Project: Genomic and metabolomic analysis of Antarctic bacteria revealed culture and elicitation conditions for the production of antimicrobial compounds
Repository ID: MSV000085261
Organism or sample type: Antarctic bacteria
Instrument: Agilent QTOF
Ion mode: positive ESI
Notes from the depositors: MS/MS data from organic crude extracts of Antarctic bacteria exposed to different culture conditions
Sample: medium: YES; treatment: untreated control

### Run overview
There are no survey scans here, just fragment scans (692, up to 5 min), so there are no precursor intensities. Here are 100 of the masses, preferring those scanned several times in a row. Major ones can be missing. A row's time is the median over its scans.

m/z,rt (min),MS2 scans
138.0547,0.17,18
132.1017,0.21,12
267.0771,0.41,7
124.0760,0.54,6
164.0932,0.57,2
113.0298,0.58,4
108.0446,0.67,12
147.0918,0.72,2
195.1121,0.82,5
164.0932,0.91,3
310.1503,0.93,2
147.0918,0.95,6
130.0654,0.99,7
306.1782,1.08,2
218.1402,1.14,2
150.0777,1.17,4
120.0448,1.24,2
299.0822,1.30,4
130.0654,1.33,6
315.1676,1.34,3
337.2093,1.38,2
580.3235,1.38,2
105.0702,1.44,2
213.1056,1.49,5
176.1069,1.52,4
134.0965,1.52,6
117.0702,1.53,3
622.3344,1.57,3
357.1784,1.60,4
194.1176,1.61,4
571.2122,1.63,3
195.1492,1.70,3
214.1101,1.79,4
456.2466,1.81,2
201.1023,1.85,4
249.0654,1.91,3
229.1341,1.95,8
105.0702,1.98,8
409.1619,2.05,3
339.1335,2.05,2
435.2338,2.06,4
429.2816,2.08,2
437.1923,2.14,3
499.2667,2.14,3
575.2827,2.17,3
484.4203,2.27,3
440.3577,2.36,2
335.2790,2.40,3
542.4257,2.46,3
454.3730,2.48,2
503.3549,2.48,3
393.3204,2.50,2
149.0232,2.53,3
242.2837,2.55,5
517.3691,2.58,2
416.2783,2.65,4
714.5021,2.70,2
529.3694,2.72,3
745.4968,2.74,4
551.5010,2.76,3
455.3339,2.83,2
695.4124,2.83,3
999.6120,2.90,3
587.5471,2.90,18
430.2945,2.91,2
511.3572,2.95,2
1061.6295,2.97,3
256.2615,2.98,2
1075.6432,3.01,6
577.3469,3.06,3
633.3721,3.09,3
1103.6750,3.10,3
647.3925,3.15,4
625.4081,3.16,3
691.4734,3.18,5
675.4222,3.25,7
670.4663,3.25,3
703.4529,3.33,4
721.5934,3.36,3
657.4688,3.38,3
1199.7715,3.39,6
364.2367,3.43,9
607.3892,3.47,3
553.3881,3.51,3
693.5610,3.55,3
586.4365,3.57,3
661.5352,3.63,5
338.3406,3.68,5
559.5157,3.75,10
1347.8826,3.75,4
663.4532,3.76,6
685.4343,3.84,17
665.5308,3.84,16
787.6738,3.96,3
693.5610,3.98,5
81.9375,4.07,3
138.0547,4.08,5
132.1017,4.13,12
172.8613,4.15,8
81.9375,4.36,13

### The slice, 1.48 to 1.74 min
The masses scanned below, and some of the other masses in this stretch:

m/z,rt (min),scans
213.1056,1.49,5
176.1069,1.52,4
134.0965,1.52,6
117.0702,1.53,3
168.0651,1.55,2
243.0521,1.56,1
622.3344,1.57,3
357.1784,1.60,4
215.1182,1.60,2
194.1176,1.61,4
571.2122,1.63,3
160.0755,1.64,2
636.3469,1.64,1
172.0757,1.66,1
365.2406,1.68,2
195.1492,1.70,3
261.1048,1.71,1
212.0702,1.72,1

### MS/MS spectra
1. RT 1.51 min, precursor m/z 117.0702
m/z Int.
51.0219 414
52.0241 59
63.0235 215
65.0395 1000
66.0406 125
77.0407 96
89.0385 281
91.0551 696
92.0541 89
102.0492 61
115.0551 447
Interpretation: The ion is C9H9+. (p = 0.90).
Assigned peaks:
  91.0551 = C7H7+ (C2H2 lost)
  89.0385 = C7H5+ (C2H4 lost)
  65.0395 = C5H5+ (C4H4 lost)
  63.0235 = C5H3+ (C4H6 lost)
  51.0219 = C4H3+ (C5H6 lost)

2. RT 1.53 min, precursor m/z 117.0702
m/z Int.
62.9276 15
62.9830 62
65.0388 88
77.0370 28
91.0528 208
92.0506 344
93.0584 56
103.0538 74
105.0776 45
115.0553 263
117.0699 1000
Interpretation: The ion is C9H9+. This scan alone may not settle the call.

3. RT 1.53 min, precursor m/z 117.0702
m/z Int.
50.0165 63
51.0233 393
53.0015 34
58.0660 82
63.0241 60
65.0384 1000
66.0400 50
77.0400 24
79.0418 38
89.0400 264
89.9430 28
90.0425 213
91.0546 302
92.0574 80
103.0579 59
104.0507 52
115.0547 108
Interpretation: The ion is C9H9+. (p = 0.90).
Assigned peaks:
  91.0546 = C7H7+ (C2H2 lost)
  65.0384 = C5H5+ (C4H4 lost)
  63.0241 = C5H3+ (C4H6 lost)
  51.0233 = C4H3+ (C5H6 lost)

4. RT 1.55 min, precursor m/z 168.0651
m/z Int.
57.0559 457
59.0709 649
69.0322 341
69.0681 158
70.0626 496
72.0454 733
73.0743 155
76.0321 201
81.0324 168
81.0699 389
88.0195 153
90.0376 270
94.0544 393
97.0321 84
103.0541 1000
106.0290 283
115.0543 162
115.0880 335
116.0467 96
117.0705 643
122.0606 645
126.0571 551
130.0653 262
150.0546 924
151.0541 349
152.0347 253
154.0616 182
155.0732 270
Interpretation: Losses from the precursor: H2O to 150.0546, CH2O2 to 122.0606. Formula candidates: C8H10NO3+, score 0.95. Top candidate: [M+H]+ of C8H9NO3. Assuming C8H10NO3+: fragments: 152.0347 C7H6NO3+, 150.0546 C8H8NO2+, 122.0606 C7H8NO+, 106.0290 C6H4NO+, 81.0699 C6H9+, 81.0324 C5H5O+, 72.0454 C3H6NO+, 69.0681 C5H9+, 69.0322 C4H5O+. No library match.

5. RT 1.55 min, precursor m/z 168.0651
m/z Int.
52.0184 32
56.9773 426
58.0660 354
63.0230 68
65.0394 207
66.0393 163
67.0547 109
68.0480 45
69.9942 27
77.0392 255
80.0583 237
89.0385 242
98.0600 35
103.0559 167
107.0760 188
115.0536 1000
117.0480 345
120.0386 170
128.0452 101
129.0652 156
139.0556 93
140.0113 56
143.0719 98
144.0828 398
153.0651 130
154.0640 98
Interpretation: Best ion formula, uncertain: C8H10NO3+. Some main peaks are unassigned, so the spectrum may be mixed.

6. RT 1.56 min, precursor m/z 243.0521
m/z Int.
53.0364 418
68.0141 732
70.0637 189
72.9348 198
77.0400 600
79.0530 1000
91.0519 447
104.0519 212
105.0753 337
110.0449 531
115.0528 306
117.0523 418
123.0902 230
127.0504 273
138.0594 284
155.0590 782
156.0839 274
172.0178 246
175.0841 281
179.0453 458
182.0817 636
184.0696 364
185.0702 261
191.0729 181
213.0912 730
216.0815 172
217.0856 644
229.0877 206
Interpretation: Low-mass fragments fit 70.0637 C4H8N+, 68.0141 C3H2NO+. Possible markers: 70.0637 (proline immonium). No confident formula. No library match.

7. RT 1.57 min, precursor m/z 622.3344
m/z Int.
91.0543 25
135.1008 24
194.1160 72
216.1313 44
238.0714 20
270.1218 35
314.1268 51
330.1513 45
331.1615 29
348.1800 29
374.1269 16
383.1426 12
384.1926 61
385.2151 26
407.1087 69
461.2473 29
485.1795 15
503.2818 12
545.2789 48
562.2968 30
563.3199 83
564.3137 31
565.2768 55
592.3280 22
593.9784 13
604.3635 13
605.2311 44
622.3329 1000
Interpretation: Losses from the precursor: CH2O to 592.3280. Low-mass fragments fit 135.1008 C6H15O3+, 91.0543 C7H7+. Possible markers: 91.0543 (benzyl or tropylium). No confident formula. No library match.

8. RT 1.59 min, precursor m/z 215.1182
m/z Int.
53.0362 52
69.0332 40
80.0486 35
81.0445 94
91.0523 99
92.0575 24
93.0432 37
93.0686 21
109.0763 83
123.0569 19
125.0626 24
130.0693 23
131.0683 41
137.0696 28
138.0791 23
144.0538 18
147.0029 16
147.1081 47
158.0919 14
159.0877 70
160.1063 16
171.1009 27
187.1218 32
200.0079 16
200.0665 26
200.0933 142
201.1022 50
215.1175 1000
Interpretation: Best ion formula, uncertain: C13H15N2O+. (p = 0.55).
Assigned peaks:
  215.1175 = C13H15N2O+ precursor
  201.1022 = C12H13N2O+ (CH2 lost)
  187.1218 = C12H15N2+ (CO lost)
  137.0696 = C7H9N2O+ (C6H6 lost)
  109.0763 = C6H9N2+ (C7H6O lost)
  93.0686 = C7H9+ (C6H6N2O lost)
  93.0432 = C5H5N2+ (C8H10O lost)
  91.0523 = C7H7+ (C6H8N2O lost)
  81.0445 = C4H5N2+ (C9H10O lost)
  80.0486 = C5H6N+ (C8H9NO lost)
  69.0332 = C4H5O+ (C9H10N2 lost)

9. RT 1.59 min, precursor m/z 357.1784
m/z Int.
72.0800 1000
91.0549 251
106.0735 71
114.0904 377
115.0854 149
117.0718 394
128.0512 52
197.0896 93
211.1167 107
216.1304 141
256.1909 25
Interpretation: Low-mass fragments fit 115.0854 C5H11N2O+, 72.0800 C4H10N+. No confident formula. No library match.

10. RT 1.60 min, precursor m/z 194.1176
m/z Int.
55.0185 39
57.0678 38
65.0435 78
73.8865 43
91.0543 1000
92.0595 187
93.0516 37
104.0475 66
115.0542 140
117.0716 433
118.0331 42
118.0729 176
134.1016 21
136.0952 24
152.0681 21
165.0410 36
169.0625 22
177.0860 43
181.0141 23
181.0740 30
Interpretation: Best ion formula, uncertain: C11H16NO2+. (p = 0.83).
Assigned peaks:
  115.0542 = C9H7+
  104.0475 = C7H6N+ (C4H10O2 lost)
  91.0543 = C7H7+ (C4H9NO2 lost)

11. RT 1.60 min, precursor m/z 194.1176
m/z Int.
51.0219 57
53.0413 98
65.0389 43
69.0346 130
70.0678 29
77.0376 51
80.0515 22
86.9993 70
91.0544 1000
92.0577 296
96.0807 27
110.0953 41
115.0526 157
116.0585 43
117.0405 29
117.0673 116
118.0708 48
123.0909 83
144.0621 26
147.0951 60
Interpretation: The ion is C11H16NO2+. (p = 0.91).
Assigned peaks:
  115.0526 = C9H7+
  110.0953 = C7H12N+ (C4H4O2 lost)
  91.0544 = C7H7+ (C4H9NO2 lost)
  77.0376 = C6H5+ (C5H11NO2 lost)
  69.0346 = C4H5O+ (C7H11NO lost)
  65.0389 = C5H5+ (C6H11NO2 lost)
  51.0219 = C4H3+ (C7H13NO2 lost)

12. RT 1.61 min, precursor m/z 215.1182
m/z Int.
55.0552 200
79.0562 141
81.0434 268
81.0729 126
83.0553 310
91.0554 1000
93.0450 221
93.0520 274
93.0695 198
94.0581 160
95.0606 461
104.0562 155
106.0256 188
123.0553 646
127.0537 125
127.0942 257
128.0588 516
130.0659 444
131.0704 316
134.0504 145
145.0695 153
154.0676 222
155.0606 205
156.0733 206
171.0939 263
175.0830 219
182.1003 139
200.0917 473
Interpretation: Likely formula C13H14N2O ([M+H]+, ion C13H15N2O+). This scan alone may not settle the call. (p = 0.75).
Assigned peaks:
  155.0606 = C10H7N2+ (C3H8O lost)
  130.0659 = C9H8N+ (C4H7NO lost)
  127.0537 = C10H7+ (C3H8N2O lost)
  123.0553 = C6H7N2O+ (C7H8 lost)
  95.0606 = C5H7N2+ (C8H8O lost)
  93.0695 = C7H9+ (C6H6N2O lost)
  93.0450 = C5H5N2+ (C8H10O lost)
  91.0554 = C7H7+ (C6H8N2O lost)
  81.0434 = C4H5N2+ (C9H10O lost)
  55.0552 = C4H7+ (C9H8N2O lost)

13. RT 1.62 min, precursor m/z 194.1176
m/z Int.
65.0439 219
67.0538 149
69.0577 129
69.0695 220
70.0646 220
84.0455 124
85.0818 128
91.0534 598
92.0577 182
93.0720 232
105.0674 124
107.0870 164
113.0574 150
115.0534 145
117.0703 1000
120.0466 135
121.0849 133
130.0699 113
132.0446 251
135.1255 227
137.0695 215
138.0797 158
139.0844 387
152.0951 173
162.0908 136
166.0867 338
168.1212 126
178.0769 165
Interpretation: Likely formula C11H15NO2 ([M+H]+, ion C11H16NO2+).

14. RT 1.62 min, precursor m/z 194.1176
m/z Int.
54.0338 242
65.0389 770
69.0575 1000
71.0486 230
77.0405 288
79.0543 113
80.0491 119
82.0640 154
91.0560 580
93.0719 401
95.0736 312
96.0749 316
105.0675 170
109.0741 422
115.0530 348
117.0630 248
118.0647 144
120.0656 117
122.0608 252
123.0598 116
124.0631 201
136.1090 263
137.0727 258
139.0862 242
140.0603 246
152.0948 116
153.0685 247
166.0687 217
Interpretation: Likely formula C11H15NO2 ([M+H]+, ion C11H16NO2+). Some main peaks are unassigned, so the spectrum may be mixed.

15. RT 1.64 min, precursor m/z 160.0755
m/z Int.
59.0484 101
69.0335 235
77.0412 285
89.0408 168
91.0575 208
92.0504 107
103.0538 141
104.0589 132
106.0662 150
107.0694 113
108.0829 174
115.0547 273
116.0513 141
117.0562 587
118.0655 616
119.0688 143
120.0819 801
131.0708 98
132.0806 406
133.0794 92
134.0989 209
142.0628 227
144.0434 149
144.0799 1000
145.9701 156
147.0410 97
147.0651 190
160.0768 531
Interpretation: The ion is C10H10NO+. (p = 0.99).
Assigned peaks:
  160.0768 = C10H10NO+ precursor
  144.0434 = C9H6NO+ (CH4 lost)
  132.0806 = C9H10N+ (CO lost)
  118.0655 = C8H8N+ (C2H2O lost)
  115.0547 = C9H7+ (CH3NO lost)
  106.0662 = C7H8N+ (C3H2O lost)
  103.0538 = C8H7+ (C2H3NO lost)
  92.0504 = C6H6N+ (C4H4O lost)
  69.0335 = C4H5O+ (C6H5N lost)
Ranked candidates for C10H9NO [M+H]+:
  8-Hydroxyquinaldine, Cc1ccc2cccc(O)c2n1, p=0.07
  tiliquinol, Cc1ccc(O)c2ncccc12, p=0.05
  Hydroxymethylquinoline, Cc1cc(O)c2ccccc2n1, p=0.05
  none of these, p=0.83

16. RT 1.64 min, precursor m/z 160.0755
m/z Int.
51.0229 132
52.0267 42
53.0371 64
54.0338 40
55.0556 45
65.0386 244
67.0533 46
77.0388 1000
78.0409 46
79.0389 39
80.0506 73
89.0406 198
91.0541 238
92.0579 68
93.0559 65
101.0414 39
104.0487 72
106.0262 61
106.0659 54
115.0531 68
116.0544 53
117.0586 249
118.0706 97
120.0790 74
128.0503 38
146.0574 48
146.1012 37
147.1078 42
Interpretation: The ion is C10H10NO+. (p = 1.00).
Assigned peaks:
  115.0531 = C9H7+ (CH3NO lost)
  106.0659 = C7H8N+ (C3H2O lost)
  104.0487 = C7H6N+ (C3H4O lost)
  91.0541 = C7H7+ (C3H3NO lost)
  80.0506 = C5H6N+ (C5H4O lost)
  77.0388 = C6H5+ (C4H5NO lost)
  67.0533 = C5H7+ (C5H3NO lost)
  65.0386 = C5H5+ (C5H5NO lost)
  55.0556 = C4H7+ (C6H3NO lost)
  54.0338 = C3H4N+ (C7H6O lost)
  53.0371 = C4H5+ (C6H5NO lost)
  51.0229 = C4H3+ (C6H7NO lost)

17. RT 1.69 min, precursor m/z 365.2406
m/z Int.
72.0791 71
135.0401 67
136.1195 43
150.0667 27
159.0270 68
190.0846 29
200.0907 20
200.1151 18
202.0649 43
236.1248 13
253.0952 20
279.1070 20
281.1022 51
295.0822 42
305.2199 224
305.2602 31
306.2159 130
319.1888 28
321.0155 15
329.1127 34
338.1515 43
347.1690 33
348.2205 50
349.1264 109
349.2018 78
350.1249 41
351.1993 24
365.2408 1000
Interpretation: Losses from the precursor: C2H4O2 to 305.2199. Low-mass fragments fit 72.0791 C4H10N+. No confident formula. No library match.

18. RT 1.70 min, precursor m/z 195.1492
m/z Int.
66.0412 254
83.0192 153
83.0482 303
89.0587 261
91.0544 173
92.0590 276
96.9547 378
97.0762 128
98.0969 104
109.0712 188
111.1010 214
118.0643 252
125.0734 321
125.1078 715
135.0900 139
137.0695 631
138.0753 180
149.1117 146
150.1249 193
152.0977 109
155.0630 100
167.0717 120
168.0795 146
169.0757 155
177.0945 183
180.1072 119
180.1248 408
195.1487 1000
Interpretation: The ion is C11H19N2O+. This scan alone may not settle the call.

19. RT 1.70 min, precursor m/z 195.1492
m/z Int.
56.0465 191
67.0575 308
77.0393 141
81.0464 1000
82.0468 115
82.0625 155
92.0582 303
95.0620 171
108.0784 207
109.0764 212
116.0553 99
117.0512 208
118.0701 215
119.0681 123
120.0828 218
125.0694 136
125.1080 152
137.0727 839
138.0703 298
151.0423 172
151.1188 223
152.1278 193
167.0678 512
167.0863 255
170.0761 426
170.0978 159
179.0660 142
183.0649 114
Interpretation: The ion is C11H19N2O+. This scan alone may not settle the call. Some main peaks are unassigned, so the spectrum may be mixed.

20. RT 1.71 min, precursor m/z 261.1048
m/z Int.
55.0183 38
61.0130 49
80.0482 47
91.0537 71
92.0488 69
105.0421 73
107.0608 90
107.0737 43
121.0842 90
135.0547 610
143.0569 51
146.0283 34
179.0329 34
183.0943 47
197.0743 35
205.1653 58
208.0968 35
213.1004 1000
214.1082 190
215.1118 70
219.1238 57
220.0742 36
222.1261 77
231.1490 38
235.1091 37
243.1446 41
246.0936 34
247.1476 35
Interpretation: Losses from the precursor: CH4S to 213.1004. Formula candidates: C14H17N2OS+, score 0.84. Top candidate: [M+H]+ of C14H16N2OS. Assuming C14H17N2OS+: peaks explained: 213.1004 C13H13N2O+, 135.0547 C7H7N2O+, 107.0608 C6H7N2+, 92.0488 C6H6N+, 91.0537 C7H7+, 80.0482 C5H6N+. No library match.

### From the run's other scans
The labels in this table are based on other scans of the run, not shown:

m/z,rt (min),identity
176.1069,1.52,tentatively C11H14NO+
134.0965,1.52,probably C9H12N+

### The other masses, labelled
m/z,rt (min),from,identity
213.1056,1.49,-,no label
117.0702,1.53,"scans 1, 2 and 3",C9H9+
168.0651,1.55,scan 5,tentatively C8H10NO3+ (the spectrum may be mixed)
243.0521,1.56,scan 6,no label
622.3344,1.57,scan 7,no label
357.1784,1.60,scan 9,no label
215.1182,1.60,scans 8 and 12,probably C13H14N2O [M+H]+
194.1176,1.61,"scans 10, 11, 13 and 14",probably C11H15NO2 [M+H]+
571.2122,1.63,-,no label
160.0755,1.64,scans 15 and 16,C10H10NO+
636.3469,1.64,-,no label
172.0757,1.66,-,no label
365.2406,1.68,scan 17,no label
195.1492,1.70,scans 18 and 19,probably C11H19N2O+
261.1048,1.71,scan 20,no label
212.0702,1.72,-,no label